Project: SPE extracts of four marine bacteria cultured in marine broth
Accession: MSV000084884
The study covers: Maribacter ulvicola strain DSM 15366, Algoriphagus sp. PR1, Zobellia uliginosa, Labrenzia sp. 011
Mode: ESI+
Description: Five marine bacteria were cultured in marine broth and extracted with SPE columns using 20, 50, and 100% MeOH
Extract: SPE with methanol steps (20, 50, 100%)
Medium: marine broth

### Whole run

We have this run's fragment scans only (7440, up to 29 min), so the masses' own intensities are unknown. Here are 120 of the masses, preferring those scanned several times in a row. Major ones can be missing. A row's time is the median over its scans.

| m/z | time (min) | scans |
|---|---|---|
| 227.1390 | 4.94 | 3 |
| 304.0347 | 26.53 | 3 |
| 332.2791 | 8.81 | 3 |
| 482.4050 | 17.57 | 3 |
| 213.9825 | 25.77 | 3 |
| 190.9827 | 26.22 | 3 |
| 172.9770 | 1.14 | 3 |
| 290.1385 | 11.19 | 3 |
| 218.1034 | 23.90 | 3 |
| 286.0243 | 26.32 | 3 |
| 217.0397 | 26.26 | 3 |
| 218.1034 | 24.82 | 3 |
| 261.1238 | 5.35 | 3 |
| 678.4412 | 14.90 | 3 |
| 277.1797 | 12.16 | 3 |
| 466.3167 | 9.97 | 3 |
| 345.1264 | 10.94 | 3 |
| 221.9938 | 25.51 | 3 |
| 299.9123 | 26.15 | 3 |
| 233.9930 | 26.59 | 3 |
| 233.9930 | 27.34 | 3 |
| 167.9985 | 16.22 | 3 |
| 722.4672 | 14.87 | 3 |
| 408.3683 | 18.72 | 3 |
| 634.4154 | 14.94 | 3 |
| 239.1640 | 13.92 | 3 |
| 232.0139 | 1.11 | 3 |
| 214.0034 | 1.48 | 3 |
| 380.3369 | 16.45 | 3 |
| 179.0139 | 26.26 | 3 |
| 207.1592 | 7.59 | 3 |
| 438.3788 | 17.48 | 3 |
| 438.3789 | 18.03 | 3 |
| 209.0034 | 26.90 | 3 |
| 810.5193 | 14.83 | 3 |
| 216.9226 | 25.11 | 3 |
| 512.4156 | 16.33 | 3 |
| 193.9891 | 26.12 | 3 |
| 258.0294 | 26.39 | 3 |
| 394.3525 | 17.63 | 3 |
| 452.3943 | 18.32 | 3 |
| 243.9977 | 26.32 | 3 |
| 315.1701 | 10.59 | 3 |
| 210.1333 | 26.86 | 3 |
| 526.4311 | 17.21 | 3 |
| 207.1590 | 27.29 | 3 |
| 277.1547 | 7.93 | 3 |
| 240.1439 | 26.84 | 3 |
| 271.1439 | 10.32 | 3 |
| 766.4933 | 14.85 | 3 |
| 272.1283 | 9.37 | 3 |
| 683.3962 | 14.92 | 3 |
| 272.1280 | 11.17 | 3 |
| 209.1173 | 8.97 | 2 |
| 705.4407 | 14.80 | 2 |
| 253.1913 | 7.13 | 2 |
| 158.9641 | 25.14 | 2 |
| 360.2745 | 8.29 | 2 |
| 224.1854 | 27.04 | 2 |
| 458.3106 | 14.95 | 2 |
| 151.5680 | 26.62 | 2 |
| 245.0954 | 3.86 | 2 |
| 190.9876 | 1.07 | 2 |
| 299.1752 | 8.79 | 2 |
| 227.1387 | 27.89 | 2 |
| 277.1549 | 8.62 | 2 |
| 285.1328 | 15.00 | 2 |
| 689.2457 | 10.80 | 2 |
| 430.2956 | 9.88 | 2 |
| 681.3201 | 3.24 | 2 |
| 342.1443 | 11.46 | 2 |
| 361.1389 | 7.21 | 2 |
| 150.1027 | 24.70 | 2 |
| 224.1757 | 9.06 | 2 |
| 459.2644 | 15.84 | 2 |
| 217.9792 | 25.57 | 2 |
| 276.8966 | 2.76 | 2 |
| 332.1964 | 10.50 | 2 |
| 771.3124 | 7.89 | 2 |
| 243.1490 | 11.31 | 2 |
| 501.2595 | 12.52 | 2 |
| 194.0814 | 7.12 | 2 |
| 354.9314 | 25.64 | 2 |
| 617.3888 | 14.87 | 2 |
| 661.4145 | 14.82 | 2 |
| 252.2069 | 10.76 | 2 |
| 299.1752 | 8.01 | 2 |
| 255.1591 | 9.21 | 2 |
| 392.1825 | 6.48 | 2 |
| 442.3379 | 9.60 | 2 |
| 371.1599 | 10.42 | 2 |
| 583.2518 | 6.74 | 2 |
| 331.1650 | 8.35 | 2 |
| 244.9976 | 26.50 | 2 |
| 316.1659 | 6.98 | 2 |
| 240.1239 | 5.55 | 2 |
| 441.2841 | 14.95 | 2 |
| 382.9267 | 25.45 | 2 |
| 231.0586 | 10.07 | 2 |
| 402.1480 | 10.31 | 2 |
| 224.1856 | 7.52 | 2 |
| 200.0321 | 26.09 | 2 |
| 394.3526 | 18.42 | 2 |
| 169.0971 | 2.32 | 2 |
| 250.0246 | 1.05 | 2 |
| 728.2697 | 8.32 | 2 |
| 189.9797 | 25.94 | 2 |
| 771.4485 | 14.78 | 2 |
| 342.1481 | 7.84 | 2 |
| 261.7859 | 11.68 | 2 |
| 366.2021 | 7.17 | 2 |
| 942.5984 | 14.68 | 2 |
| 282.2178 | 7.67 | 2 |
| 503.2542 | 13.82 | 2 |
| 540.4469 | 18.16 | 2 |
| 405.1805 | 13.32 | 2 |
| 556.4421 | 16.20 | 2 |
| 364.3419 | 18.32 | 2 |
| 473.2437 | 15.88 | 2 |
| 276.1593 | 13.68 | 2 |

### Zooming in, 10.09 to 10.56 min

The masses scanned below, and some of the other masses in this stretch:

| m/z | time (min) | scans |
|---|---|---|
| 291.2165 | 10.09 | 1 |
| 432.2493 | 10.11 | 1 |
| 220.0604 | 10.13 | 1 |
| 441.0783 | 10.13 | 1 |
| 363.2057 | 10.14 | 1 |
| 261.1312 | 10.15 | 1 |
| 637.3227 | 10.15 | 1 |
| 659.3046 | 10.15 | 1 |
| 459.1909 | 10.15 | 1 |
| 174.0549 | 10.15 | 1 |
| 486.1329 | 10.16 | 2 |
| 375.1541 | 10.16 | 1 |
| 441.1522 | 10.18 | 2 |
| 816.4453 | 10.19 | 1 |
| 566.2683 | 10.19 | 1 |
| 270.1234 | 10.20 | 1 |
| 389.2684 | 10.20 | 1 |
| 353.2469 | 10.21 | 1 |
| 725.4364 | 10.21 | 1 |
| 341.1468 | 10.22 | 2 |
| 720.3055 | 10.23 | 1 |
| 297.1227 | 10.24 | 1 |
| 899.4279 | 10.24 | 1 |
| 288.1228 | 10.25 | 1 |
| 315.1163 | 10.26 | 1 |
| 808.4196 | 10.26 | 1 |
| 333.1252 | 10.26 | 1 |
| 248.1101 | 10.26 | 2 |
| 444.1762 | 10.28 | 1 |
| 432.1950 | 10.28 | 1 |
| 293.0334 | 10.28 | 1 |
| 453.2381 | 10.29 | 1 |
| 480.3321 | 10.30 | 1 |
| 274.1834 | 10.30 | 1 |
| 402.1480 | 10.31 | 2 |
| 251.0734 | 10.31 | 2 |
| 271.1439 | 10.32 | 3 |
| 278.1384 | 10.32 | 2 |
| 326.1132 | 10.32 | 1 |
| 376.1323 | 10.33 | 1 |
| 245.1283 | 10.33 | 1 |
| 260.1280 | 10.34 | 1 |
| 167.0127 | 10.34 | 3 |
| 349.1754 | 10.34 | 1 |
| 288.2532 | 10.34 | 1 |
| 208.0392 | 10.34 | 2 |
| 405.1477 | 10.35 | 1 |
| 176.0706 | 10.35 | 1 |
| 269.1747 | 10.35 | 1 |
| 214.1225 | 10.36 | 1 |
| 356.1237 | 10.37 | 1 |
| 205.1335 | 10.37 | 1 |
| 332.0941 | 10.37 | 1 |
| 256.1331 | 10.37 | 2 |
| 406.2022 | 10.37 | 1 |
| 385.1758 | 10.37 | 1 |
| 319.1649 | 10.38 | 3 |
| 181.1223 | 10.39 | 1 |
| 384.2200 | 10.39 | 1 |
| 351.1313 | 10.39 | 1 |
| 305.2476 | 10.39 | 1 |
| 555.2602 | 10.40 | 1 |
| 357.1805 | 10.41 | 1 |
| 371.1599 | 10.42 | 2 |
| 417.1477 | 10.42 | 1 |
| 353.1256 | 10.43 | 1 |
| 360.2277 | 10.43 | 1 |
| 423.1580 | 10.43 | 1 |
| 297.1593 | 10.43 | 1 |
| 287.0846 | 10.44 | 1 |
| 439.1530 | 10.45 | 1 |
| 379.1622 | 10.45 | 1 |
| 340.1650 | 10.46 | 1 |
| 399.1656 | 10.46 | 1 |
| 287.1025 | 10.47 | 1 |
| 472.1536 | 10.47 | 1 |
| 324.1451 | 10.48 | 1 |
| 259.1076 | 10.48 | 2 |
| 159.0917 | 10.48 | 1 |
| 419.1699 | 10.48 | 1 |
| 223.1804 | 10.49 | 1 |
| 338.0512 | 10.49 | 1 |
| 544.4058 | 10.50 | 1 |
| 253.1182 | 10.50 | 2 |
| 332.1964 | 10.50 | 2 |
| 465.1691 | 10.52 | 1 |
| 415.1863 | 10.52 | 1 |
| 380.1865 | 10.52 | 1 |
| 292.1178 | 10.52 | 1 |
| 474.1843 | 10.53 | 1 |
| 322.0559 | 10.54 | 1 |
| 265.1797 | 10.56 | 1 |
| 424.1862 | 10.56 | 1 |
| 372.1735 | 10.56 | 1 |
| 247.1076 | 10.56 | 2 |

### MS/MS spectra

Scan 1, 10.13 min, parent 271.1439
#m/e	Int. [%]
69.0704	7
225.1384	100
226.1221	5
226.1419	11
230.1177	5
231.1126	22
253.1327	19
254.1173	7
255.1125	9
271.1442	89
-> Likely formula C16H18N2O2 ([M+H]+, ion C16H19N2O2+).
Peak assignments: 69.0704 = C5H9+ | 225.1384 = C15H17N2+ (CH2O2 lost) | 226.1221 = C15H16NO+ (CH3NO lost) | 230.1177 = C14H16NO2+ (C2H3N lost) | 231.1126 = C13H15N2O2+ (C3H4 lost) | 253.1327 = C16H17N2O+ (H2O lost) | 254.1173 = C16H16NO2+ (NH3 lost) | 255.1125 = C15H15N2O2+ (CH4 lost) | 271.1442 = C16H19N2O2+ precursor

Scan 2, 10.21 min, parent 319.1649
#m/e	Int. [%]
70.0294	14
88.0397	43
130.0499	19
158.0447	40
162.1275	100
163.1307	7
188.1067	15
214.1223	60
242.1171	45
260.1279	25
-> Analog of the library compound (CC(=O)NC(CC(=O)c1ccccc1N)C(=O)O); mass difference +68.0626, +C5H8. Likely C17H22N2O4, observed as [M+H]+.
Peak assignments: 70.0294 = C3H4NO+ | 88.0397 = C3H6NO2+ | 130.0499 = C5H8NO3+ | 158.0447 = C6H8NO4+ | 162.1275 = C11H16N+ | 188.1067 = C12H14NO+ | 214.1223 = C14H16NO+ | 242.1171 = C15H16NO2+ (C2H7NO2 lost) | 260.1279 = C15H18NO3+ (C2H5NO lost)

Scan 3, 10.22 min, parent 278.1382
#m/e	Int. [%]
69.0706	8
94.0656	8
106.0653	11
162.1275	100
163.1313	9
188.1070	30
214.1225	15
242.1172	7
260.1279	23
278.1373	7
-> Likely formula C15H19NO4 ([M+H]+, ion C15H20NO4+). Class: Benzene and substituted derivatives.
Peak assignments: 69.0706 = C5H9+ | 94.0656 = C6H8N+ | 106.0653 = C7H8N+ | 162.1275 = C11H16N+ | 188.1070 = C12H14NO+ (C3H6O3 lost) | 214.1225 = C14H16NO+ (CH2O2 + H2O lost) | 242.1172 = C15H16NO2+ (2 H2O lost) | 260.1279 = C15H18NO3+ (H2O lost) | 278.1373 = C15H20NO4+ precursor

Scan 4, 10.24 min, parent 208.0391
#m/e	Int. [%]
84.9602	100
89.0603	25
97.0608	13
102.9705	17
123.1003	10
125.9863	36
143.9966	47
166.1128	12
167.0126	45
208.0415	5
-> Reads as calcium adduct ion (CaC7H10N3O2+).

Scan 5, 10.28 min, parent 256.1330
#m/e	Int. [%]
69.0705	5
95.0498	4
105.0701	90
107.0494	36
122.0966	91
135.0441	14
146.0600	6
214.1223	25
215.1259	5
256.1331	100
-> Tentatively 2-(2-hydroxyphenyl)-N-(2-phenylethyl)acetamide, O=C(Cc1ccccc1O)NCCc1ccccc1 (C16H17NO2, [M+H]+).
Peak assignments: 69.0705 = C5H9+ | 95.0498 = C6H7O+ | 105.0701 = C8H9+ | 107.0494 = C7H7O+ | 122.0966 = C8H12N+ | 135.0441 = C8H7O2+ | 146.0600 = C9H8NO+ | 214.1223 = C14H16NO+ (C2H2O lost) | 256.1331 = C16H18NO2+ precursor
Possible structures for C16H17NO2 [M+H]+ (probability): 2-(2-hydroxyphenyl)-N-(2-phenylethyl)acetamide, O=C(Cc1ccccc1O)NCCc1ccccc1 (0.64) | not listed (0.36)

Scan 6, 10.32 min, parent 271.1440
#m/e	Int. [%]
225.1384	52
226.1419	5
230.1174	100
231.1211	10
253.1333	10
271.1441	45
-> Composition C16H19N2O2+; not identified further.
Peak assignments: 225.1384 = C15H17N2+ (CH2O2 lost) | 230.1174 = C14H16NO2+ (C2H3N lost) | 253.1333 = C16H17N2O+ (H2O lost) | 271.1441 = C16H19N2O2+ precursor

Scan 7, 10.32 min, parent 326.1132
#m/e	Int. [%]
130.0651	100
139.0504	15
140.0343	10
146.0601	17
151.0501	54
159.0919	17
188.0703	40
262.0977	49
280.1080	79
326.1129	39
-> Tentatively O=C(NC(Cc1c[nH]c2ccccc12)C(=O)O)c1ncccc1O or a related isomer (C17H15N3O4, [M+H]+). Class: Carboxylic acids and derivatives.
Peak assignments: 130.0651 = C9H8N+ | 139.0504 = C6H7N2O2+ | 140.0343 = C6H6NO3+ | 146.0601 = C9H8NO+ | 151.0501 = C7H7N2O2+ | 159.0919 = C10H11N2+ | 188.0703 = C11H10NO2+ | 262.0977 = C16H12N3O+ (CH2O2 + H2O lost) | 280.1080 = C16H14N3O2+ (CH2O2 lost) | 326.1129 = C17H16N3O4+ precursor
Possible structures for C17H15N3O4 [M+H]+ (probability): O=C(NC(Cc1c[nH]c2ccccc12)C(=O)O)c1ncccc1O (0.19) | O=C(NC(Cc1c[nH]c2ccccc12)C(=O)O)c1cccnc1O (0.08) | not listed (0.73)

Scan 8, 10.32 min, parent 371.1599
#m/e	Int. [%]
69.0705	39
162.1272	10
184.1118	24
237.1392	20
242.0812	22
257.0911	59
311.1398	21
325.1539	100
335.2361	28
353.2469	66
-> Likely formula C20H22N2O5 ([M+H]+, ion C20H23N2O5+).
Peak assignments: 69.0705 = C5H9+ | 162.1272 = C11H16N+ | 184.1118 = C13H14N+ | 237.1392 = C16H17N2+ | 242.0812 = C14H12NO3+ | 257.0911 = C14H13N2O3+ | 311.1398 = C18H19N2O3+ (C2H4O2 lost) | 325.1539 = C19H21N2O3+ (CH2O2 lost)

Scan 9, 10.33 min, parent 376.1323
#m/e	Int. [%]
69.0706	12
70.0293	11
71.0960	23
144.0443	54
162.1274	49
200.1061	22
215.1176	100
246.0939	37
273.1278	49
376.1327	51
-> Ion formula probably C18H22N3O4S+.
Peak assignments: 69.0706 = C5H9+ | 70.0293 = C3H4NO+ | 144.0443 = C9H6NO+ | 162.1274 = C11H16N+ | 200.1061 = C13H14NO+ | 215.1176 = C13H15N2O+ | 246.0939 = C14H16NOS+ | 376.1327 = C18H22N3O4S+ precursor

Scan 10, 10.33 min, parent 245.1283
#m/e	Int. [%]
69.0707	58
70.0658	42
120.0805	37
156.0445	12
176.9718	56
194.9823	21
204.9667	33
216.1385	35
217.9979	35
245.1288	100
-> Composition C14H17N2O2+; not identified further.

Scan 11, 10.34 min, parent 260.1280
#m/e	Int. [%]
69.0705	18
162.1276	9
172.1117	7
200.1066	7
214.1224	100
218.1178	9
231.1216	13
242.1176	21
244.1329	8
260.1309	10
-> Appears at about the same time as scan 3, and together they fit one molecule, C15H19NO4, as [M+H]+ there and [M+H-H2O]+ here. The ion is then C15H18NO3+.
Peak assignments: 69.0705 = C5H9+ | 162.1276 = C11H16N+ (C4H2O3 lost) | 172.1117 = C12H14N+ (C3H4O3 lost) | 200.1066 = C13H14NO+ (C2H4O2 lost) | 214.1224 = C14H16NO+ (CH2O2 lost) | 218.1178 = C13H16NO2+ (C2H2O lost) | 242.1176 = C15H16NO2+ (H2O lost) | 260.1309 = C15H18NO3+ precursor

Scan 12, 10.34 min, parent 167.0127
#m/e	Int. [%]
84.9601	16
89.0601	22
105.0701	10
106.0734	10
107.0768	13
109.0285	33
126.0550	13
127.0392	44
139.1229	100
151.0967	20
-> No annotation.

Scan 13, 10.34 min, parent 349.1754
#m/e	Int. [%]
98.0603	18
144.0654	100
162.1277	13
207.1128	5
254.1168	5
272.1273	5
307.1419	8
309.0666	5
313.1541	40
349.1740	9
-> Ion formula probably C18H25N2O5+.
Peak assignments: 98.0603 = C5H8NO+ | 144.0654 = C6H10NO3+ | 162.1277 = C11H16N+ | 207.1128 = C11H15N2O2+ | 254.1168 = C16H16NO2+ | 272.1273 = C16H18NO3+ (C2H7NO2 lost) | 313.1541 = C18H21N2O3+ (2 H2O lost) | 349.1740 = C18H25N2O5+ precursor

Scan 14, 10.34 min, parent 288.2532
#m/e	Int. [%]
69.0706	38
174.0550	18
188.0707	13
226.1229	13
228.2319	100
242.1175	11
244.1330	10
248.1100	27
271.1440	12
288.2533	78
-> Likely formula C16H33NO3 ([M+H]+, ion C16H34NO3+).
Peak assignments: 69.0706 = C5H9+ | 228.2319 = C14H30NO+ (C2H4O2 lost) | 288.2533 = C16H34NO3+ precursor

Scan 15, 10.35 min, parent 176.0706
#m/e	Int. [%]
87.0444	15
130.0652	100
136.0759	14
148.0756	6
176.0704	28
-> Likely formula C10H9NO2 ([M+H]+, ion C10H10NO2+). Class: Indoles and derivatives.
Peak assignments: 87.0444 = C4H7O2+ (C6H3N lost) | 130.0652 = C9H8N+ (CH2O2 lost) | 148.0756 = C9H10NO+ (CO lost) | 176.0704 = C10H10NO2+ precursor

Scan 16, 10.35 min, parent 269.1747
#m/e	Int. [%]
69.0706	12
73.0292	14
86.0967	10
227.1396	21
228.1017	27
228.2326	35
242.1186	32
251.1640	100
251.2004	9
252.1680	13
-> Ion formula probably C15H25O4+.

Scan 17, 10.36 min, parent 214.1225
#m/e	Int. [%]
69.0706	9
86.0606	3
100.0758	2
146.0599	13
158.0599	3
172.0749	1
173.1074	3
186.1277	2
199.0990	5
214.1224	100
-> Composition C14H16NO+; not identified further.
Peak assignments: 69.0706 = C5H9+ | 86.0606 = C4H8NO+ | 100.0758 = C5H10NO+ | 146.0599 = C9H8NO+ (C5H8 lost) | 158.0599 = C10H8NO+ (C4H8 lost) | 172.0749 = C11H10NO+ (C3H6 lost) | 186.1277 = C13H16N+ (CO lost) | 199.0990 = C13H13NO+• | 214.1224 = C14H16NO+ precursor

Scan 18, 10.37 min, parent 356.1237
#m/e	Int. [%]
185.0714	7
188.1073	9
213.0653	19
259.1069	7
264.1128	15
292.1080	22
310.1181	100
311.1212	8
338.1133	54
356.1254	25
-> Likely formula C18H17N3O5 ([M+H]+, ion C18H18N3O5+).
Peak assignments: 185.0714 = C11H9N2O+ | 188.1073 = C12H14NO+ | 213.0653 = C12H9N2O2+ | 259.1069 = C14H15N2O3+ (C4H3NO2 lost) | 264.1128 = C16H14N3O+ (C2H4O4 lost) | 292.1080 = C17H14N3O2+ (CH2O2 + H2O lost) | 310.1181 = C17H16N3O3+ (CH2O2 lost) | 338.1133 = C18H16N3O4+ (H2O lost) | 356.1254 = C18H18N3O5+ precursor

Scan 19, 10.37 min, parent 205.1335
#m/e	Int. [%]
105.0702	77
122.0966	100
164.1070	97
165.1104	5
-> Composition C12H17N2O+; not identified further.
Peak assignments: 105.0702 = C8H9+ | 122.0966 = C8H12N+ (C4H5NO lost) | 164.1070 = C10H14NO+ (C2H3N lost)

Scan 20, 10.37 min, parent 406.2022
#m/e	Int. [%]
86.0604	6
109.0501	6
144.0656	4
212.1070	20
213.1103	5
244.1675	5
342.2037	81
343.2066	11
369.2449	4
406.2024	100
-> By mass alone: 144.0656 C6H10NO3+, 86.0604 C4H8NO+.

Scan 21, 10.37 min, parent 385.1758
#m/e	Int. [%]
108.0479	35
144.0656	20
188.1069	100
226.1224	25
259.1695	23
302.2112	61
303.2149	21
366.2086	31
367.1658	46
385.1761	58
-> Likely formula C21H24N2O5 ([M+H]+, ion C21H25N2O5+).
Peak assignments: 144.0656 = C6H10NO3+ | 188.1069 = C12H14NO+ | 226.1224 = C15H16NO+ | 259.1695 = C17H23O2+ | 367.1658 = C21H23N2O4+ (H2O lost) | 385.1761 = C21H25N2O5+ precursor

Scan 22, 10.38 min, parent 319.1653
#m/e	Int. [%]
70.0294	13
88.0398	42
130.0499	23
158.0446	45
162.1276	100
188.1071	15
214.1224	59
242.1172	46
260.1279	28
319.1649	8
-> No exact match. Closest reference: a known compound, CC(=O)NC(CC(=O)c1ccccc1N)C(=O)O ([M+H]+ 251.1026), shifted by +68.0626 (+C5H8). So [M+H]+ of C17H22N2O4.
Peak assignments: 70.0294 = C3H4NO+ | 88.0398 = C3H6NO2+ | 130.0499 = C5H8NO3+ | 158.0446 = C6H8NO4+ | 162.1276 = C11H16N+ | 188.1071 = C12H14NO+ | 214.1224 = C14H16NO+ | 242.1172 = C15H16NO2+ (C2H7NO2 lost) | 260.1279 = C15H18NO3+ (C2H5NO lost) | 319.1649 = C17H23N2O4+ precursor

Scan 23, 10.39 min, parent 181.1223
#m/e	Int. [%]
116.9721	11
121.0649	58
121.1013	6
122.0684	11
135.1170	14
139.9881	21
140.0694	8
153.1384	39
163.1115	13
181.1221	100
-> Likely formula C11H16O2 ([M+H]+, ion C11H17O2+).

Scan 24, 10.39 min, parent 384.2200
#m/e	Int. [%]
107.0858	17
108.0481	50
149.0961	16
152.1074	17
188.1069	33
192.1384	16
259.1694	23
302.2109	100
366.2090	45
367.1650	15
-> Ion formula probably C20H34NO4S+.
Peak assignments: 107.0858 = C8H11+ | 108.0481 = C3H10NOS+ | 149.0961 = C10H13O+ | 152.1074 = C9H14NO+ | 188.1069 = C12H14NO+ | 192.1384 = C12H18NO+ | 259.1694 = C17H23O2+ | 302.2109 = C19H28NO2+ | 366.2090 = C20H32NO3S+ (H2O lost)

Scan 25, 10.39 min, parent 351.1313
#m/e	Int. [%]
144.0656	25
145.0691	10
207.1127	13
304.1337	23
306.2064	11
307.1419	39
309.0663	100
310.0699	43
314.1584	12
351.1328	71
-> Precursor loses CO2 to 307.1419. By mass alone: 144.0656 C6H10NO3+.

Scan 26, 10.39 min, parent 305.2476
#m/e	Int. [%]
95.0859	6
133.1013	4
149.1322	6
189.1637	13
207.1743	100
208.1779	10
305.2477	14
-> Composition C20H33O2+; not identified further.
Peak assignments: 95.0859 = C7H11+ | 133.1013 = C10H13+ | 149.1322 = C11H17+ | 189.1637 = C14H21+ | 207.1743 = C14H23O+ (C6H10O lost) | 305.2477 = C20H33O2+ precursor

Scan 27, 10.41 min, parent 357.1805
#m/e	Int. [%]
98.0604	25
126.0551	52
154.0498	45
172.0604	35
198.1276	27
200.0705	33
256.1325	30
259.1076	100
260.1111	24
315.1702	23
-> Ion formula probably C20H25N2O4+.
Peak assignments: 98.0604 = C5H8NO+ | 126.0551 = C6H8NO2+ | 154.0498 = C7H8NO3+ | 172.0604 = C7H10NO4+ | 198.1276 = C14H16N+ | 200.0705 = C12H10NO2+ | 256.1325 = C16H18NO2+ | 259.1076 = C14H15N2O3+ (C6H10O lost) | 315.1702 = C18H23N2O3+ (C2H2O lost)

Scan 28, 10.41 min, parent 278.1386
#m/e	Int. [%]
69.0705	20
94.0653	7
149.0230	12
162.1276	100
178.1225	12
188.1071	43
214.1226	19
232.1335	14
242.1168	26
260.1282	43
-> Likely formula C15H19NO4 ([M+H]+, ion C15H20NO4+). Class: Benzene and substituted derivatives.
Peak assignments: 69.0705 = C5H9+ | 94.0653 = C6H8N+ | 149.0230 = C8H5O3+ | 162.1276 = C11H16N+ | 178.1225 = C11H16NO+ | 188.1071 = C12H14NO+ (C3H6O3 lost) | 214.1226 = C14H16NO+ (CH2O2 + H2O lost) | 232.1335 = C14H18NO2+ (CH2O2 lost) | 242.1168 = C15H16NO2+ (2 H2O lost) | 260.1282 = C15H18NO3+ (H2O lost)

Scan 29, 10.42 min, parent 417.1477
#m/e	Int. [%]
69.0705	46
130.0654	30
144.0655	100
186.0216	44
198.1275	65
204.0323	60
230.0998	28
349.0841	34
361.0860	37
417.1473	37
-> Formula candidates: C21H25N2O5S+, score 0.88; C15H26N2NaO10+, score 0.11. Top candidate: [M+H]+ of C21H24N2O5S. Under C21H25N2O5S+: peaks explained: 361.0860 C17H17N2O5S+, 349.0841 C16H17N2O5S+, 230.0998 C14H16NS+, 204.0323 C7H10NO4S+, 198.1275 C14H16N+, 186.0216 C7H8NO3S+, 144.0655 C6H10NO3+, 130.0654 C9H8N+, 69.0705 C5H9+. Precursor loses C4H8 to 361.0860, C5H8 to 349.0841.

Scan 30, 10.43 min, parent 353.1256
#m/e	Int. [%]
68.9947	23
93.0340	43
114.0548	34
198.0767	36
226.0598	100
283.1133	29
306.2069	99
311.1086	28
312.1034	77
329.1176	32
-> By mass alone: 114.0548 C5H8NO2+, 93.0340 C6H5O+.

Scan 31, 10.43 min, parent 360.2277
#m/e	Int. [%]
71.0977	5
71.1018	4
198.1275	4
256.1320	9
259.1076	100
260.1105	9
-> Formula candidates: C20H30N3O3+, score 0.32.

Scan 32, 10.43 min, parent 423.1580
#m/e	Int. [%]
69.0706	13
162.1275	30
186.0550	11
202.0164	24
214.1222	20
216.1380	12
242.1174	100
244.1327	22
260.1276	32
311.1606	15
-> Formula candidates: C20H27N2O6S+, score 0.25. By mass alone: 162.1275 C11H16N+, 69.0706 C5H9+.

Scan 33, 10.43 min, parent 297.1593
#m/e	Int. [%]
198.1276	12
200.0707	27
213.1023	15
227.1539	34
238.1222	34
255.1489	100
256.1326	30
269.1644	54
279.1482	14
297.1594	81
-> Likely formula C18H20N2O2 ([M+H]+, ion C18H21N2O2+).
Peak assignments: 198.1276 = C14H16N+ (C4H5NO2 lost) | 200.0707 = C12H10NO2+ (C6H11N lost) | 213.1023 = C13H13N2O+ (C5H8O lost) | 227.1539 = C15H19N2+ (C3H2O2 lost) | 238.1222 = C16H16NO+ (C2H5NO lost) | 255.1489 = C16H19N2O+ (C2H2O lost) | 256.1326 = C16H18NO2+ (C2H3N lost) | 269.1644 = C17H21N2O+ (CO lost) | 279.1482 = C18H19N2O+ (H2O lost) | 297.1594 = C18H21N2O2+ precursor

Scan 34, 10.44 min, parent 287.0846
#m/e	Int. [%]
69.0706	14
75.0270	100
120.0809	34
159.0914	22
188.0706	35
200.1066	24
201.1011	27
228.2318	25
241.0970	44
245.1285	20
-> Formula candidates: C15H15N2O2S+, score 0.55. Top candidate: [M+H]+ of C15H14N2O2S. Under C15H15N2O2S+: assigned ions: 241.0970 C14H13N2O2+, 201.1011 C12H13N2O+, 200.1066 C13H14NO+, 188.0706 C11H10NO2+, 159.0914 C10H11N2+, 120.0809 C8H10N+, 75.0270 C3H7S+, 69.0706 C5H9+.

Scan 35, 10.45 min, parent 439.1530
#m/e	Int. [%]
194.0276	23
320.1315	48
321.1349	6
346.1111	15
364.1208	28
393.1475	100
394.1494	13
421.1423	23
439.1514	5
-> Formula candidates: C20H27N2O7S+, score 0.73. Top candidate: [M+H]+ of C20H26N2O7S. Under C20H27N2O7S+: fragment formulas: 421.1423 C20H25N2O6S+, 393.1475 C19H25N2O5S+, 364.1208 C18H22NO5S+, 346.1111 C18H20NO4S+, 320.1315 C17H22NO3S+, 194.0276 C9H8NO2S+. Precursor loses H2O to 421.1423, CH2O2 to 393.1475, C2H5NO2 to 364.1208.

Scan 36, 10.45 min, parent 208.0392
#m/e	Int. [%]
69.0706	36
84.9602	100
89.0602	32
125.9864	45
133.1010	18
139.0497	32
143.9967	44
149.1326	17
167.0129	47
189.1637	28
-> By mass alone: 89.0602 C4H9O2+, 69.0706 C5H9+.

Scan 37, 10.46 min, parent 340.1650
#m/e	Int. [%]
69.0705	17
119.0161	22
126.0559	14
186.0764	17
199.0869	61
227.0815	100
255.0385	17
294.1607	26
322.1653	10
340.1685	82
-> Formula candidates: C19H22N3O3+, score 0.92. Top candidate: [M+H]+ of C19H21N3O3. Under C19H22N3O3+: assigned product ions: 294.1607 C18H20N3O+, 227.0815 C13H11N2O2+, 199.0869 C12H11N2O+, 126.0559 C6H8NO2+, 69.0705 C5H9+. Precursor loses CH2O2 to 294.1607.

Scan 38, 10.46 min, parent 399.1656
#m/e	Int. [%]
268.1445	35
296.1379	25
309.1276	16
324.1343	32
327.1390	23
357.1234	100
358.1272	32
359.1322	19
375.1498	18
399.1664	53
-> Precursor loses C2H5NO2 to 324.1343.

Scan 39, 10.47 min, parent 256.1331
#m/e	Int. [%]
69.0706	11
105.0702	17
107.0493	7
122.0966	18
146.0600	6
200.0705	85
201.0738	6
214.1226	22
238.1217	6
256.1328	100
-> Composition C16H18NO2+; not identified further. Possibly formed in the source.
Peak assignments: 69.0706 = C5H9+ | 105.0702 = C8H9+ | 107.0493 = C7H7O+ | 122.0966 = C8H12N+ | 146.0600 = C9H8NO+ | 200.0705 = C12H10NO2+ (C4H8 lost) | 214.1226 = C14H16NO+ (C2H2O lost) | 238.1217 = C16H16NO+ (H2O lost) | 256.1328 = C16H18NO2+ precursor

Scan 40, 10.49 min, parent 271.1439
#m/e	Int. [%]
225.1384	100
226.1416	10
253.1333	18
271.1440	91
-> Likely formula C16H18N2O2 ([M+H]+, ion C16H19N2O2+).
Peak assignments: 225.1384 = C15H17N2+ (CH2O2 lost) | 253.1333 = C16H17N2O+ (H2O lost) | 271.1440 = C16H19N2O2+ precursor

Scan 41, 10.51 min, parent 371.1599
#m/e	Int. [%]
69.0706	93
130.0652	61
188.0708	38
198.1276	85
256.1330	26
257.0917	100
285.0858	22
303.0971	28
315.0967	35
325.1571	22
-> Likely formula C20H22N2O5 ([M+H]+, ion C20H23N2O5+). Class: Carboxylic acids and derivatives.
Peak assignments: 69.0706 = C5H9+ | 130.0652 = C9H8N+ | 188.0708 = C11H10NO2+ | 198.1276 = C14H16N+ | 256.1330 = C16H18NO2+ | 257.0917 = C14H13N2O3+ | 285.0858 = C15H13N2O4+ (C5H10O lost) | 303.0971 = C15H15N2O5+ (C5H8 lost) | 315.0967 = C16H15N2O5+ (C4H8 lost)
Possible structures for C20H22N2O5 [M+H]+ (probability): CC(C)=CCn1cc(CC(NC(=O)C=CC(=O)O)C(=O)O)c2ccccc21 (in silico) (0.13) | C=CC(C)(C)c1[nH]c2ccccc2c1CC(NC(=O)C=CC(=O)O)C(=O)O (in silico) (0.04) | not listed (0.83)

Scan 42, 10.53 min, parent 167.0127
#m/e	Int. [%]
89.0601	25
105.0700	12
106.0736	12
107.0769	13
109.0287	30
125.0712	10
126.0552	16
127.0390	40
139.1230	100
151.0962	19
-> No confident match or formula.

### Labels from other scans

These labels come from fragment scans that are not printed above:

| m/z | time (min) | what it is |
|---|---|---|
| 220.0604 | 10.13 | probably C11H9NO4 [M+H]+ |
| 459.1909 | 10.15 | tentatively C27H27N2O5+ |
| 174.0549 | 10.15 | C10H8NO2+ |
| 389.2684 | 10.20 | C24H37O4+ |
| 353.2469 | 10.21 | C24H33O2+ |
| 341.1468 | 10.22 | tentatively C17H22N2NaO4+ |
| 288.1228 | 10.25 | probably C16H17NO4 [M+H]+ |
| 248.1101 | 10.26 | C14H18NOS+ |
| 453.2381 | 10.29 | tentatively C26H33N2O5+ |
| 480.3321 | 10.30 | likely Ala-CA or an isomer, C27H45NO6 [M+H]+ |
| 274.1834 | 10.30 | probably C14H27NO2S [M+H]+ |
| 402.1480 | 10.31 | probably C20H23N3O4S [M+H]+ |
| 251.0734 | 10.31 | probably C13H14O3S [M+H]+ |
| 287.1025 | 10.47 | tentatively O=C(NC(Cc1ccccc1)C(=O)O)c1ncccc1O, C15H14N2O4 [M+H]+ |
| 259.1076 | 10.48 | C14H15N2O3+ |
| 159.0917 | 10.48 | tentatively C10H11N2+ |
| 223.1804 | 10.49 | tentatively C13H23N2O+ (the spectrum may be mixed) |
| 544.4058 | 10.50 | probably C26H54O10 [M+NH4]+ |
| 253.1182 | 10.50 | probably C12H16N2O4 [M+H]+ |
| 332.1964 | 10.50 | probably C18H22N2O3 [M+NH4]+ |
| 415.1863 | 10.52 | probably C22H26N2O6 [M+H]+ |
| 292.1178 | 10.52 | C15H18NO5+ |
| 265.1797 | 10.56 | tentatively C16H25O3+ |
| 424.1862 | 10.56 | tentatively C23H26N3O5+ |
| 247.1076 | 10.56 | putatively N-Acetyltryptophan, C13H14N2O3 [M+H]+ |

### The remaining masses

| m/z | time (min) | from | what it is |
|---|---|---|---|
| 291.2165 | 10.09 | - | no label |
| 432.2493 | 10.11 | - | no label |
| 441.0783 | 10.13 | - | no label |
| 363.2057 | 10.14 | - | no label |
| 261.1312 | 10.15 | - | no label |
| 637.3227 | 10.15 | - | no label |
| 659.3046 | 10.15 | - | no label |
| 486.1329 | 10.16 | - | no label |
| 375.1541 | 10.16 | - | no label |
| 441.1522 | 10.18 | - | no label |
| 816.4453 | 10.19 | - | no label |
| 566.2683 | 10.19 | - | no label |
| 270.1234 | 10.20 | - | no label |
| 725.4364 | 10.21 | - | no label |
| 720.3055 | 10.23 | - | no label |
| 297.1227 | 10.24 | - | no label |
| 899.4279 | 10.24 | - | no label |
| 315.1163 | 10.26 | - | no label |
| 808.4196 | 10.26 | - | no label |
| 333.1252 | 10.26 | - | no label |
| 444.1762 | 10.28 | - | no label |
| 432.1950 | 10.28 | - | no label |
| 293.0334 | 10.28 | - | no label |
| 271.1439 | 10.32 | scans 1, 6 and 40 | probably C16H18N2O2 [M+H]+ |
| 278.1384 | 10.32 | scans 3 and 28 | probably C15H19NO4 [M+H]+ |
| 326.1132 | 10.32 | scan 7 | tentatively O=C(NC(Cc1c[nH]c2ccccc12)C(=O)O)c1ncccc1O or an isomer, C17H15N3O4 [M+H]+ |
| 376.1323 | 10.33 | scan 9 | tentatively C18H22N3O4S+ |
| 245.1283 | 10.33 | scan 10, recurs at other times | probably C14H17N2O2+ (perhaps background, or a peak's tail) |
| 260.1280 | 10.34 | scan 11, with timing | probably [M+H-H2O]+ of the molecule that gives 278.1384 (C15H19NO4) |
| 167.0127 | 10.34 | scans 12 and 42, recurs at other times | no label (perhaps background, or a peak's tail) |
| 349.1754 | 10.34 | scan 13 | tentatively C18H25N2O5+ |
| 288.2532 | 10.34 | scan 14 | probably C16H33NO3 [M+H]+ |
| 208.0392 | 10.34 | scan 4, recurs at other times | probably a calcium adduct ion (perhaps background, or a peak's tail) |
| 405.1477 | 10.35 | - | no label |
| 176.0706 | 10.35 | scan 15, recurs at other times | probably C10H9NO2 [M+H]+ (perhaps background, or a peak's tail) |
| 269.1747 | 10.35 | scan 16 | tentatively C15H25O4+ |
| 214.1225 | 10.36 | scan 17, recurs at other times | C14H16NO+ (perhaps background, or a peak's tail) |
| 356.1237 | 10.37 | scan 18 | probably C18H17N3O5 [M+H]+ |
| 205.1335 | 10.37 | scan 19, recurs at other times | C12H17N2O+ (perhaps background, or a peak's tail) |
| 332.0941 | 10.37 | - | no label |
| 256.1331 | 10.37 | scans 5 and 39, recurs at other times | tentatively 2-(2-hydroxyphenyl)-N-(2-phenylethyl)acetamide, C16H17NO2 [M+H]+ (perhaps background, or a peak's tail) |
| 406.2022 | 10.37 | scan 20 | no label |
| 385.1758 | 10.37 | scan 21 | probably C21H24N2O5 [M+H]+ |
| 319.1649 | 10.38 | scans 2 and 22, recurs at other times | probably C17H22N2O4 [M+H]+ (perhaps background, or a peak's tail) |
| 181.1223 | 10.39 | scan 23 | probably C11H16O2 [M+H]+ |
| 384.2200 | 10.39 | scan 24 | tentatively C20H34NO4S+ |
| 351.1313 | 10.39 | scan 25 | no label |
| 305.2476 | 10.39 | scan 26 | C20H33O2+ |
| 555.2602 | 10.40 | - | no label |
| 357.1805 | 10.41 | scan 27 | tentatively C20H25N2O4+ |
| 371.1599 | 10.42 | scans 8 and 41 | probably C20H22N2O5 [M+H]+ |
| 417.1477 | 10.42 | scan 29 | no label |
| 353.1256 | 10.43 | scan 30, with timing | probably [M+K]+ of the molecule that gives 332.1964 (C18H22N2O3) |
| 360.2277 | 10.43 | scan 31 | no label |
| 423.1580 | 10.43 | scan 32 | no label |
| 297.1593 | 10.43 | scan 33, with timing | probably [M+H-H2O]+ of the molecule that gives 332.1964 (C18H22N2O3) |
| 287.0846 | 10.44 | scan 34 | no label |
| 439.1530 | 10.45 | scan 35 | no label |
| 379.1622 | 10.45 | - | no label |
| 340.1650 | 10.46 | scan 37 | no label |
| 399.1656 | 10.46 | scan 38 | no label |
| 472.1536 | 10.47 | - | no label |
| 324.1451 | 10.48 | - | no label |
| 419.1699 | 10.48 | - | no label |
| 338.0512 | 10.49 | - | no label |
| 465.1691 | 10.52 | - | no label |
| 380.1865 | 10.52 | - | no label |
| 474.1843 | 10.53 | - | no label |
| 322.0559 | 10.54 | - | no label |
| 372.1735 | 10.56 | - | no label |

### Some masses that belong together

- At 10.32 min, 2 masses probably come from one molecule, C15H19NO4: 278.1384 [M+H]+ and 260.1280 [M+H-H2O]+.
- At 10.50 min, 3 masses probably come from one molecule, C18H22N2O3: 332.1964 [M+NH4]+, 353.1256 [M+K]+ and 297.1593 [M+H-H2O]+.